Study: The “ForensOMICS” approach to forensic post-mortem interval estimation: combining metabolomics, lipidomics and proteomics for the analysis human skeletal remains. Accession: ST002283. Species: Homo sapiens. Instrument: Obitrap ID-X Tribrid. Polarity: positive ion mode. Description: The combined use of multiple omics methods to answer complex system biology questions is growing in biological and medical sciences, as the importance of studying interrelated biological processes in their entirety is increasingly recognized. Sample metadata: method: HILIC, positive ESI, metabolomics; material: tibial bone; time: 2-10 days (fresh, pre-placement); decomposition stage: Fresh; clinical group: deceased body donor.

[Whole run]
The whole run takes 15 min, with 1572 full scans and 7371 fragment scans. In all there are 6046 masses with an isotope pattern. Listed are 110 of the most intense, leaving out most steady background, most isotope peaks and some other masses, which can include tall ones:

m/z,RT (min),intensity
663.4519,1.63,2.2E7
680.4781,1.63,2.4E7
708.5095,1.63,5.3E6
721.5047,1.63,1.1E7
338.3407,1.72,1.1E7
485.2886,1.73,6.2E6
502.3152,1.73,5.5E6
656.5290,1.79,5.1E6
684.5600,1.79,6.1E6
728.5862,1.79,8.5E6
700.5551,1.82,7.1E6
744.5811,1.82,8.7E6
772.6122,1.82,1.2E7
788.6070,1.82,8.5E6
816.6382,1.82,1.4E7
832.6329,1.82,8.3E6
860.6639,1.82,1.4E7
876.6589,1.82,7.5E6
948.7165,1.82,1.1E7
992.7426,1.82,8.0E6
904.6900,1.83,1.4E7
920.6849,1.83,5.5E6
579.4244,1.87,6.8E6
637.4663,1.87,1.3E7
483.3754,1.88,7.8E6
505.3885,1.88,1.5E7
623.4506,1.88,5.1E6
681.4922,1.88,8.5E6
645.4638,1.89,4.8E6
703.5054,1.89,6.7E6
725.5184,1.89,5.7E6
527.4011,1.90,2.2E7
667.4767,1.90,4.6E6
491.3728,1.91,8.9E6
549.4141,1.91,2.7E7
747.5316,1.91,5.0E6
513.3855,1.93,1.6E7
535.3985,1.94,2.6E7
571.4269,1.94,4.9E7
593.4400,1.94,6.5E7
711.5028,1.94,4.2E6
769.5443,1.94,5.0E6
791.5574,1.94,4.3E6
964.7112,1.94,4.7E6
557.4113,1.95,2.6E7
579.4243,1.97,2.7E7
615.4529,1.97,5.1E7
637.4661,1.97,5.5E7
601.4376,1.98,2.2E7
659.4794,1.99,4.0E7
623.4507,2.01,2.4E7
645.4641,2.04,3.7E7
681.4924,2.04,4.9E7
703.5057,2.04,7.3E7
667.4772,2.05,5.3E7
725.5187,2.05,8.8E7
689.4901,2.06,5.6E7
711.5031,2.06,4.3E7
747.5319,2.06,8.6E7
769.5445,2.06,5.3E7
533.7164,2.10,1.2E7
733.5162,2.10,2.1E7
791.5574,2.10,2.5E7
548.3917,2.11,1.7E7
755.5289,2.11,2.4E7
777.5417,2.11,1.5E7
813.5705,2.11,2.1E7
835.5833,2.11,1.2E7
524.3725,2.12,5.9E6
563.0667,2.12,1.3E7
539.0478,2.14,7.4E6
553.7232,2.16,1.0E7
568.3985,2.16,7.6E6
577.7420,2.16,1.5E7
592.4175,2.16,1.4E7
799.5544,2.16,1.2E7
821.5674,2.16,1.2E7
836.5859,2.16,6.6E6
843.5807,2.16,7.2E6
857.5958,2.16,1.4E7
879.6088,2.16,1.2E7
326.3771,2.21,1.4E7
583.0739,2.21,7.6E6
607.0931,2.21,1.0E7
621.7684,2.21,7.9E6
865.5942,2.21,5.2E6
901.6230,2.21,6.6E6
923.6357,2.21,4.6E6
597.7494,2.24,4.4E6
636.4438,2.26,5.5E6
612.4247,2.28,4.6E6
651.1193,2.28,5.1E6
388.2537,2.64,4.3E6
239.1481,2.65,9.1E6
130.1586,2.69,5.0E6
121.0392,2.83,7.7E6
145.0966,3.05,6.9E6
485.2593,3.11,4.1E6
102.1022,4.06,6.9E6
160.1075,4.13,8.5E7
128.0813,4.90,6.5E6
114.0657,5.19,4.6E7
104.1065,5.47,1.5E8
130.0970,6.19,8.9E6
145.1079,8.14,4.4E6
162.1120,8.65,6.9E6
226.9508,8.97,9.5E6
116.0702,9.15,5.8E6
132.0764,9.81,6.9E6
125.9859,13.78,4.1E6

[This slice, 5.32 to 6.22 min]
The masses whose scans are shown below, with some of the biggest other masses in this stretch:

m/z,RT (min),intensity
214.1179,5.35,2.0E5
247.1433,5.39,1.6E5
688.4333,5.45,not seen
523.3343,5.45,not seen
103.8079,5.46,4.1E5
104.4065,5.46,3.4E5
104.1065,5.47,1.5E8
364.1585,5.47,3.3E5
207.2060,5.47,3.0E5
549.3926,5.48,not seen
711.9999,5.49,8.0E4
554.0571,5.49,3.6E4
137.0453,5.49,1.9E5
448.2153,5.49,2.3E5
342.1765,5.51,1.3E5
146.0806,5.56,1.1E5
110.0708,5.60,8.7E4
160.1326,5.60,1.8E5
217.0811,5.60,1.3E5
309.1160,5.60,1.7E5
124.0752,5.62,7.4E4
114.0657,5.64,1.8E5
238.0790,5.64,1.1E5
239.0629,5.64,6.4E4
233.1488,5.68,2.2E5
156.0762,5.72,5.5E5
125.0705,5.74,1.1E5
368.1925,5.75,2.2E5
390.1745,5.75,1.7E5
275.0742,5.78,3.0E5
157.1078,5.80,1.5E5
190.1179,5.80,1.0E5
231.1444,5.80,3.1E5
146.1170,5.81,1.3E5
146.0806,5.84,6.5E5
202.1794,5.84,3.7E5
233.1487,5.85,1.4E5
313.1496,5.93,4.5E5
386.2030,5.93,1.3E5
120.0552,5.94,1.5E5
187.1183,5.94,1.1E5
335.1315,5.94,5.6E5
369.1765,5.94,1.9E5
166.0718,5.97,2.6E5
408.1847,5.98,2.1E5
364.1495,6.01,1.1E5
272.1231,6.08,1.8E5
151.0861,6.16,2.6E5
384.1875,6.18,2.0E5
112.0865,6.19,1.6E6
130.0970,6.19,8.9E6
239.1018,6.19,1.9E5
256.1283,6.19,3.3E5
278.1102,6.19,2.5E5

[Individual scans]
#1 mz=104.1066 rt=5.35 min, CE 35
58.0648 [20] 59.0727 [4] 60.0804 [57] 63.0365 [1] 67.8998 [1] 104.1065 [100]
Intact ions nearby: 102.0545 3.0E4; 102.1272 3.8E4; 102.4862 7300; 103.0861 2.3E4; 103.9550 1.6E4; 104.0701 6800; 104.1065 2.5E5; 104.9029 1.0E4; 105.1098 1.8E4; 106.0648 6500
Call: Tentatively Choline, C[N+](C)(C)CCO or a related isomer (C5H14NO, [M]+). Estimated probability 0.62. Likely class: Organonitrogen compounds.
Annotated peaks:
  58.0648 = C3H8N+ (loss of C2H6O)
  60.0804 = C3H10N+ (loss of C2H4O)
  104.1065 = C5H14NO+ precursor
Candidates for C5H14NO [M]+, with the chance of each:
  Choline, C[N+](C)(C)CCO: 47%
  none of these: 53%

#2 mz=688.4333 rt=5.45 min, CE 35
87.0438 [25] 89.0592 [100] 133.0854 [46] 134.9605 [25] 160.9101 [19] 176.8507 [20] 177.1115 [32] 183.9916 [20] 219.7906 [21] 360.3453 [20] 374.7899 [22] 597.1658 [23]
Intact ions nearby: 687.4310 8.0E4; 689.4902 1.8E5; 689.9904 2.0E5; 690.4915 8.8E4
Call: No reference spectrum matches. No confident formula.

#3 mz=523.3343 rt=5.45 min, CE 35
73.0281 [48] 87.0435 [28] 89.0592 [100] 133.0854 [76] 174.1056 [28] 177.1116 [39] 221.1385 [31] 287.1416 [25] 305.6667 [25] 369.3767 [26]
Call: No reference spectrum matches. No confident formula.

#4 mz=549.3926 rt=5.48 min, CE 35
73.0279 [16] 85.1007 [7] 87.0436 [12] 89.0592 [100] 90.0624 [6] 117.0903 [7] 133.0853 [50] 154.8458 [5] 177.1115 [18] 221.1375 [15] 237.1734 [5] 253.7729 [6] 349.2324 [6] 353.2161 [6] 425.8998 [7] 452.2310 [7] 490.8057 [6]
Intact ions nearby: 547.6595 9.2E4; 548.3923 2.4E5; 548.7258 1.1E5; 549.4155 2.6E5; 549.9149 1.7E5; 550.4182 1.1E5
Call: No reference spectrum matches. No confident formula.

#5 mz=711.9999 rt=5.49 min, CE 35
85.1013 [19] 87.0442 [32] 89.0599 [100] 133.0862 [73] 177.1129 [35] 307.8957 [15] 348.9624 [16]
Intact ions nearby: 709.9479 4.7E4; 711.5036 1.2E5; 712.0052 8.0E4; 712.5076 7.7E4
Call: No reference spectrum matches. No confident formula. The spectrum may be mixed.

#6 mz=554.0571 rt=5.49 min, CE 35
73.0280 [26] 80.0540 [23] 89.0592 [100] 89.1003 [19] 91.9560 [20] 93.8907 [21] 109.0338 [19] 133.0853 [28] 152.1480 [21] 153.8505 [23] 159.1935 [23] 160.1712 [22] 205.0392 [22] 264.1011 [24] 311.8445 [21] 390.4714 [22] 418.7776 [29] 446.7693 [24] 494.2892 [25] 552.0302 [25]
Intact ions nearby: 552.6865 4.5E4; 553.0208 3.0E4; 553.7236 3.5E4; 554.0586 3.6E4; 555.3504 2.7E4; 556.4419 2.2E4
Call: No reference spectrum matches. No confident formula.

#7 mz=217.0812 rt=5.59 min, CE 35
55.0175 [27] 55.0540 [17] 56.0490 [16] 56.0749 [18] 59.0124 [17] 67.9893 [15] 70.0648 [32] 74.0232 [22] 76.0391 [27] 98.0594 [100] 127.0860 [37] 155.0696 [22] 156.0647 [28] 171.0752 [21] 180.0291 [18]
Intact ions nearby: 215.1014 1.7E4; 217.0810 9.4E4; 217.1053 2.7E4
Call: Composition C8H13N2O5+; not identified further. Estimated probability 0.99.
Annotated peaks:
  55.0175 = C3H3O+
  55.0540 = C4H7+
  56.0490 = C3H6N+
  59.0124 = C2H3O2+
  67.9893 = C3O2+•
  70.0648 = C4H8N+
  74.0232 = C2H4NO2+
  76.0391 = C2H6NO2+
  98.0594 = C5H8NO+
  127.0860 = C6H11N2O+ (loss of C2H2O4)
  156.0647 = C7H10NO3+ (loss of CH3NO2)
  171.0752 = C7H11N2O3+ (loss of CH2O2)

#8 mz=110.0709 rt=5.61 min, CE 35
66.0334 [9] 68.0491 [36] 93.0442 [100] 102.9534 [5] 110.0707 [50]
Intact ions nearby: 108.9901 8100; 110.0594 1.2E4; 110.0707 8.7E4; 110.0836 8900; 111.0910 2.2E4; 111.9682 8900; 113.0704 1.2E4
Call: Ion C5H8N3+, likely [M+H]+ of C5H7N3; structure open. Estimated probability 0.99.
Annotated peaks:
  66.0334 = C4H4N+ (loss of CH4N2)
  68.0491 = C4H6N+ (loss of CH2N2)
  93.0442 = C5H5N2+ (loss of NH3)
  110.0707 = C5H8N3+ precursor
Candidates for C5H7N3 [M+H]+, with the chance of each:
  Brunfelsamidine (Pyrrole-3-carboxamidine), NC(N)=C1C=CN=C1: 15%
  5-imino-4-methylpyrrol-2-amine, CC1=CC(N)=NC1=N: 4%
  pyrrole-1-carboximidamide, N=C(N)n1cccc1: 3%
  none of these: 78%

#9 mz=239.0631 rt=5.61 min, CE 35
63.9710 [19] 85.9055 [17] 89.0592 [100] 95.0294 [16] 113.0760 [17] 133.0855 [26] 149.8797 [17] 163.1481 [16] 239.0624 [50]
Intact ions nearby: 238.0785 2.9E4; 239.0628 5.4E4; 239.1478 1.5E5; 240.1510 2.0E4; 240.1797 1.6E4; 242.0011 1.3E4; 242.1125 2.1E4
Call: Composition C8H12N2NaO5+; not identified further. Estimated probability 0.97. Likely class: Carboxylic acids and derivatives. Another ion of the same compound would help confirm this.
Annotated peaks:
  89.0592 = C4H9O2+
  239.0624 = C8H12N2NaO5+ precursor

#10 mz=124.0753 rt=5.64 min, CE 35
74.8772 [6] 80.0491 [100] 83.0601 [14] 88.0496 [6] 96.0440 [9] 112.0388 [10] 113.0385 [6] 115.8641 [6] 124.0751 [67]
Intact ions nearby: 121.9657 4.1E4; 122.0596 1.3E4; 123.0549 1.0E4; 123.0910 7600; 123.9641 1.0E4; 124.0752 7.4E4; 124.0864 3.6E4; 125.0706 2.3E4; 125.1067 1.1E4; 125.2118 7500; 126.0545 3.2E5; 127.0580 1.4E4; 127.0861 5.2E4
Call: Composition C7H10NO+; not identified further. Estimated probability 0.99.
Annotated peaks:
  80.0491 = C5H6N+ (loss of C2H4O)
  96.0440 = C5H6NO+ (loss of C2H4)
  124.0751 = C7H10NO+ precursor
Candidates for C7H10NO [M]+, with the chance of each:
  2-pyridin-1-ium-1-ylethanol, OCC[n+]1ccccc1: 21%
  none of these: 79%

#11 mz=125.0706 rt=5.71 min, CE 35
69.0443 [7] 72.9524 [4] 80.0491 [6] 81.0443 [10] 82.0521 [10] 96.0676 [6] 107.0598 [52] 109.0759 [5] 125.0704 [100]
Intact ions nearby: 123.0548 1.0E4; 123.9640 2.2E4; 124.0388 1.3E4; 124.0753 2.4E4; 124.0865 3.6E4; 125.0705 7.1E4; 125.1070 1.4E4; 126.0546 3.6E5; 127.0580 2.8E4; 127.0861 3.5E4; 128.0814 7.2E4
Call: Ion C6H9N2O+, likely [M+H]+ of C6H8N2O; structure open. Estimated probability 0.93.
Annotated peaks:
  69.0443 = C3H5N2+ (loss of C3H4O)
  80.0491 = C5H6N+ (loss of CH3NO)
  81.0443 = C4H5N2+ (loss of C2H4O)
  107.0598 = C6H7N2+ (loss of H2O)
  125.0704 = C6H9N2O+ precursor
Candidates for C6H8N2O [M+H]+, with the chance of each:
  6,7-dihydro-5H-pyrrolo[1,2-a]imidazol-6-ol, OC1Cc2nccn2C1: 27%
  3-(1H-imidazol-5-yl)prop-1-en-1-ol, OC=CCc1cnc[nH]1: 8%
  none of these: 65%

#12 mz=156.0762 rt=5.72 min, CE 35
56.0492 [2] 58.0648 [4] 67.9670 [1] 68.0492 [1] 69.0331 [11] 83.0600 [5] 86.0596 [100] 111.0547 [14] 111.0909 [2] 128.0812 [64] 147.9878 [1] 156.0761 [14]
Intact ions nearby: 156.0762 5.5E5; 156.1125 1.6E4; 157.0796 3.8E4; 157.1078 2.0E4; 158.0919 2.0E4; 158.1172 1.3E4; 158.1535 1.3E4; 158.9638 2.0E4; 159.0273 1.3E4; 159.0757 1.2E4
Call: Composition C6H10N3O2+; not identified further. Estimated probability 1.00.
Annotated peaks:
  69.0331 = C4H5O+ (loss of C2H5N3O)
  83.0600 = C4H7N2+ (loss of C2H3NO2)
  86.0596 = C4H8NO+ (loss of C2H2N2O)
  111.0547 = C5H7N2O+ (loss of CH3NO)
  128.0812 = C5H10N3O+ (loss of CO)
  156.0761 = C6H10N3O2+ precursor

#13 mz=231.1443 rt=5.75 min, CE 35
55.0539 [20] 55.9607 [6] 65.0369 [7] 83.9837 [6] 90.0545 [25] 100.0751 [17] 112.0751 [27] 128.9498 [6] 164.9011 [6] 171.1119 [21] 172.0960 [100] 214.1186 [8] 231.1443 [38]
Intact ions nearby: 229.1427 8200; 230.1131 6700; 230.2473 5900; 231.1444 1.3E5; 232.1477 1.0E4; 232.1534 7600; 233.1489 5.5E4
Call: Ion C9H19N4O3+, likely [M+H]+ of C9H18N4O3; structure open. Estimated probability 0.98. Likely class: Carboxylic acids and derivatives.
Annotated peaks:
  55.0539 = C4H7+
  90.0545 = C3H8NO2+
  100.0751 = C5H10NO+
  112.0751 = C6H10NO+
  171.1119 = C8H15N2O2+ (loss of CH4N2O)
  172.0960 = C8H14NO3+ (loss of CH5N3)
  231.1443 = C9H19N4O3+ precursor
Candidates for C9H18N4O3 [M+H]+, with the chance of each:
  COC(=O)CNC(=O)CCCCN=C(N)N (in silico): 9%
  NC(N)=NCCCCC(=O)NCCC(=O)O (in silico): 8%
  none of these: 83%

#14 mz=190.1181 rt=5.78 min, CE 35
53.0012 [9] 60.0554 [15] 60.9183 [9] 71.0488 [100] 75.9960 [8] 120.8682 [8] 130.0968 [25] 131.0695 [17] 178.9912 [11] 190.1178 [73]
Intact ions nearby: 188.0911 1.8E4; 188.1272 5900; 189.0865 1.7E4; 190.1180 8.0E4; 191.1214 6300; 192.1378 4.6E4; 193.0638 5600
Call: Ion C7H16N3O3+, likely [M+H]+ of C7H15N3O3; structure open. Estimated probability 0.96.
Annotated peaks:
  53.0012 = C3HO+
  71.0488 = C4H7O+
  130.0968 = C5H12N3O+ (loss of C2H4O2)
  131.0695 = C6H11O3+ (loss of CH5N3)
  190.1178 = C7H16N3O3+ precursor
Candidates for C7H15N3O3 [M+H]+, with the chance of each:
  COC(=O)C(O)CCCNC(=N)N (in silico): 15%
  CC(=O)OC(CO)CCNC(=N)N (in silico): 3%
  none of these: 82%

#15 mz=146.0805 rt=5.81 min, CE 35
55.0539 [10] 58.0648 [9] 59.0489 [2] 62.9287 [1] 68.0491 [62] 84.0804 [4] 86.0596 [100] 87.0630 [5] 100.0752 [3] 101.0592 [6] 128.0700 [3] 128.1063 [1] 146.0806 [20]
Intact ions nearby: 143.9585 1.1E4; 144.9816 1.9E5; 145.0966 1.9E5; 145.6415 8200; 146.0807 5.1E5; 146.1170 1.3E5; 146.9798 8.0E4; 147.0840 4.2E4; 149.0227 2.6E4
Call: Ion C6H12NO3+, likely [M+H]+ of C6H11NO3; structure open. Estimated probability 0.99.
Annotated peaks:
  55.0539 = C4H7+ (loss of C2H5NO3)
  58.0648 = C3H8N+ (loss of C3H4O3)
  68.0491 = C4H6N+ (loss of C2H6O3)
  86.0596 = C4H8NO+ (loss of C2H4O2)
  101.0592 = C5H9O2+ (loss of CH3NO)
  146.0806 = C6H12NO3+ precursor
Candidates for C6H11NO3 [M+H]+, with the chance of each:
  COC(=O)C1CC(O)CN1: 43%
  none of these: 57%

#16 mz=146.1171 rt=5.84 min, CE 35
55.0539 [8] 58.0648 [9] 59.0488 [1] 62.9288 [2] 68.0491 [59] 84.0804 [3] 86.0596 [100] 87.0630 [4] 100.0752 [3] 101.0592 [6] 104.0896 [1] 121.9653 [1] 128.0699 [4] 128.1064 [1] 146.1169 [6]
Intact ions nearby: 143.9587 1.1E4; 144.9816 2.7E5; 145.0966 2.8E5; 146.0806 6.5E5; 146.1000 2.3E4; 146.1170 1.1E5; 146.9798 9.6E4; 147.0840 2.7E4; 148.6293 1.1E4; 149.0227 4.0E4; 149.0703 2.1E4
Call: Composition C7H16NO2+; not identified further. Estimated probability 1.00.
Annotated peaks:
  55.0539 = C4H7+ (loss of C3H9NO2)
  58.0648 = C3H8N+ (loss of C4H8O2)
  68.0491 = C4H6N+
  86.0596 = C4H8NO+ (loss of C3H8O)
  101.0592 = C5H9O2+ (loss of C2H7N)
  146.1169 = C7H16NO2+ precursor

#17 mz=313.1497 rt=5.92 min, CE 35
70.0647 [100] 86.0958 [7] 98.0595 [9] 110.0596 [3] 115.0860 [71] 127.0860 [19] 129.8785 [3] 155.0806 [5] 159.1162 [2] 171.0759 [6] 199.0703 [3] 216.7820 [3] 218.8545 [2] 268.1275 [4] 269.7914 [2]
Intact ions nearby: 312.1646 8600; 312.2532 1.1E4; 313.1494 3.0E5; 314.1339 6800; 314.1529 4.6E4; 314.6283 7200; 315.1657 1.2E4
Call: Ion C13H21N4O5+, likely [M+H]+ of C13H20N4O5; structure open. Estimated probability 0.91.
Annotated peaks:
  70.0647 = C4H8N+
  86.0958 = C5H12N+
  98.0595 = C5H8NO+
  115.0860 = C5H11N2O+
  127.0860 = C6H11N2O+
  155.0806 = C7H11N2O2+
  171.0759 = C7H11N2O3+

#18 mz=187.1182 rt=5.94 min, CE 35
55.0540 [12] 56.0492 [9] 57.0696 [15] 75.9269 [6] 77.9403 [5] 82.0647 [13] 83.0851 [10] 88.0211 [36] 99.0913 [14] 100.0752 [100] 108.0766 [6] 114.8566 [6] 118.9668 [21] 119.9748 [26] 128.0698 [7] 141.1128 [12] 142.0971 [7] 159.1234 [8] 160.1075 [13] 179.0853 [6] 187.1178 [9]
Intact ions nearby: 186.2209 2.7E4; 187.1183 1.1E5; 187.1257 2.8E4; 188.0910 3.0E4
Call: Composition C7H15N4O2+; not identified further. Estimated probability 0.95.
Annotated peaks:
  55.0540 = C4H7+
  56.0492 = C3H6N+
  57.0696 = C4H9+
  82.0647 = C5H8N+
  99.0913 = C5H11N2+ (loss of C2H4N2O2)
  100.0752 = C5H10NO+ (loss of C2H5N3O)
  128.0698 = C6H10NO2+ (loss of CH5N3)
  141.1128 = C6H13N4+ (loss of CH2O2)
  142.0971 = C6H12N3O+ (loss of CH3NO)
  159.1234 = C6H15N4O+ (loss of CO)
  160.1075 = C6H14N3O2+ (loss of HCN)
  187.1178 = C7H15N4O2+ precursor

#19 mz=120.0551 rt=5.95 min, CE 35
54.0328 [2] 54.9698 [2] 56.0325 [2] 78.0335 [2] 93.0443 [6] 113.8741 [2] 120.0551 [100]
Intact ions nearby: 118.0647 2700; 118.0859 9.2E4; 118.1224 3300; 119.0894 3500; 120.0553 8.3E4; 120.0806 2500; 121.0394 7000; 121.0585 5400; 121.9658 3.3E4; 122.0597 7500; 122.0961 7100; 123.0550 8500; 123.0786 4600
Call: Ion C6H6N3+, likely [M+H]+ of C6H5N3; structure open. Estimated probability 0.91.
Annotated peaks:
  54.0328 = C3H4N+ (loss of C3H2N2)
  78.0335 = C5H4N+ (loss of CH2N2)
  93.0443 = C5H5N2+ (loss of HCN)
  120.0551 = C6H6N3+ precursor
Candidates for C6H5N3 [M+H]+, with the chance of each:
  imidazo[1,2-a]pyrazine, c1cn2ccnc2cn1: 27%
  1H-imidazo[4,5-b]pyridine, c1cnc2nc[nH]c2c1: 18%
  none of these: 55%

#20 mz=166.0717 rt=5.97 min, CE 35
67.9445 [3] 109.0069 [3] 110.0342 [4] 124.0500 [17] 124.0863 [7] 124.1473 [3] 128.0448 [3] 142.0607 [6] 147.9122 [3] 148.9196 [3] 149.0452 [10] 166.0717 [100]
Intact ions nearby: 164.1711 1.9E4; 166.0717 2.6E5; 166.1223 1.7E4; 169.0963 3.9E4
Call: Ion C6H8N5O+, likely [M+H]+ of C6H7N5O; structure open. Estimated probability 0.95.
Annotated peaks:
  110.0342 = C4H4N3O+ (loss of C2H4N2)
  124.0500 = C5H6N3O+ (loss of CH2N2)
  149.0452 = C6H5N4O+ (loss of NH3)
  166.0717 = C6H8N5O+ precursor
Candidates for C6H7N5O [M+H]+, with the chance of each:
  7-MeG, Cn1cnc2nc(N)nc(O)c21: 48%
  9-Methylguanine, Cn1cnc2c(O)nc(N)nc21: 9%
  none of these: 43%

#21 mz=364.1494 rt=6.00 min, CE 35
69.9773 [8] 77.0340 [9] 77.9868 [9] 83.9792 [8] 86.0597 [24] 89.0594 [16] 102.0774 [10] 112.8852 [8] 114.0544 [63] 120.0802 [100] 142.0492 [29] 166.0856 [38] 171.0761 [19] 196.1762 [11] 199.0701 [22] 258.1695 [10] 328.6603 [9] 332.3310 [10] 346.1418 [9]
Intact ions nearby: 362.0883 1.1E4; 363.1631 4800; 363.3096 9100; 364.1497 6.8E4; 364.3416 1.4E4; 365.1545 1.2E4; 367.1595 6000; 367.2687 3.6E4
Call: Ion C17H22N3O6+, likely [M+H]+ of C17H21N3O6; structure open. Estimated probability 0.92.
Annotated peaks:
  86.0597 = C4H8NO+
  89.0594 = C4H9O2+
  114.0544 = C5H8NO2+
  120.0802 = C8H10N+
  142.0492 = C6H8NO3+
  166.0856 = C9H12NO2+
  171.0761 = C7H11N2O3+
  199.0701 = C8H11N2O4+
Candidates for C17H21N3O6 [M+H]+, with the chance of each:
  O=CN1CC(O)CC1C(=O)NCC(=O)NC(Cc1ccccc1)C(=O)O (in silico): 19%
  none of these: 81%

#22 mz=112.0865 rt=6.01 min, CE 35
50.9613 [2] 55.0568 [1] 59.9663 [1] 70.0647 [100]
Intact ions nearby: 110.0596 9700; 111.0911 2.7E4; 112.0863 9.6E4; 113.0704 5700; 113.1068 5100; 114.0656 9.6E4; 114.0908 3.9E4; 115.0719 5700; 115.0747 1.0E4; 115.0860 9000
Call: Composition C5H10N3+; not identified further. Estimated probability 1.00.
Annotated peaks:
  70.0647 = C4H8N+ (loss of CH2N2)

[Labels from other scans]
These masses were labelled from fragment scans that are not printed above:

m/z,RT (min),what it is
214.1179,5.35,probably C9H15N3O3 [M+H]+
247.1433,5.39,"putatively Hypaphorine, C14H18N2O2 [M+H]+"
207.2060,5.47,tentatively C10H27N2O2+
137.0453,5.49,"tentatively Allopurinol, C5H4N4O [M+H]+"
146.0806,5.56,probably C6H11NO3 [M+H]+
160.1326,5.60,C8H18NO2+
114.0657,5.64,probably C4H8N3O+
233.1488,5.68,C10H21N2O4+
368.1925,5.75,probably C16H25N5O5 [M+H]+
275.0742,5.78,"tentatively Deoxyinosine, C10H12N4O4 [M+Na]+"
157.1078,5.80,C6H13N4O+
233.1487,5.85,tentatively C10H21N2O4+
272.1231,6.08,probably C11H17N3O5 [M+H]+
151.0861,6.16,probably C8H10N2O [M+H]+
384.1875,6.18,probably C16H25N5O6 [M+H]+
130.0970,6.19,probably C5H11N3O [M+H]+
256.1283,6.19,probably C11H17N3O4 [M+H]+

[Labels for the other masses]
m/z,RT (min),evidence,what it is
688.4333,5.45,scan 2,unlabelled
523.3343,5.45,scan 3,unlabelled
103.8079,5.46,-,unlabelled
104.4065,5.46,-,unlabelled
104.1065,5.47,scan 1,"tentatively Choline or an isomer, C5H14NO [M]+"
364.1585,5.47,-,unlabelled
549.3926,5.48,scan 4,unlabelled
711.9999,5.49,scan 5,unlabelled
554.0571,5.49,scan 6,unlabelled
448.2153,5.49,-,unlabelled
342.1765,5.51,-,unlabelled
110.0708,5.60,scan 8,probably C5H7N3 [M+H]+
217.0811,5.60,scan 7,C8H13N2O5+
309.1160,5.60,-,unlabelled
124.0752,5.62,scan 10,C7H10NO+
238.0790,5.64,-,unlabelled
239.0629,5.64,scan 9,probably C8H12N2NaO5+
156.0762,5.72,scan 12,C6H10N3O2+
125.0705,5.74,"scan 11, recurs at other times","probably C6H8N2O [M+H]+ (perhaps background, or a peak's tail)"
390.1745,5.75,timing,probably [M+Na]+ of the molecule that gives 368.1925 (C16H25N5O5)
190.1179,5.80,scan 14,probably C7H15N3O3 [M+H]+
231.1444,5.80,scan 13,probably C9H18N4O3 [M+H]+
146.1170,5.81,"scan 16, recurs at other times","C7H16NO2+ (perhaps background, or a peak's tail)"
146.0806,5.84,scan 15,probably C6H11NO3 [M+H]+
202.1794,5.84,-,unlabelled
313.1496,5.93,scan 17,probably C13H20N4O5 [M+H]+
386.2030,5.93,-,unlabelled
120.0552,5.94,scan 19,probably C6H5N3 [M+H]+
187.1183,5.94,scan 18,C7H15N4O2+
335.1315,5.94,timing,probably [M+Na]+ of the molecule that gives 313.1496 (C13H20N4O5)
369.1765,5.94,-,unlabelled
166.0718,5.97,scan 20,probably C6H7N5O [M+H]+
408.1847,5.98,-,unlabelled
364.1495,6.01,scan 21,probably C17H21N3O6 [M+H]+
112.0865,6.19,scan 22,C5H10N3+
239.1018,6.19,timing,probably [M+H-NH3]+ of the molecule that gives 256.1283 (C11H17N3O4)
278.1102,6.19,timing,probably [M+Na]+ of the molecule that gives 256.1283 (C11H17N3O4)

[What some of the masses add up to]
- At 5.75 min, 2 masses probably come from one molecule, C16H25N5O5: 368.1925 [M+H]+ and 390.1745 [M+Na]+.
- At 5.93 min, 2 masses probably come from one molecule, C13H20N4O5: 313.1496 [M+H]+ and 335.1315 [M+Na]+.
- At 6.19 min, 3 masses probably come from one molecule, C11H17N3O4: 256.1283 [M+H]+, 278.1102 [M+Na]+ and 239.1018 [M+H-NH3]+.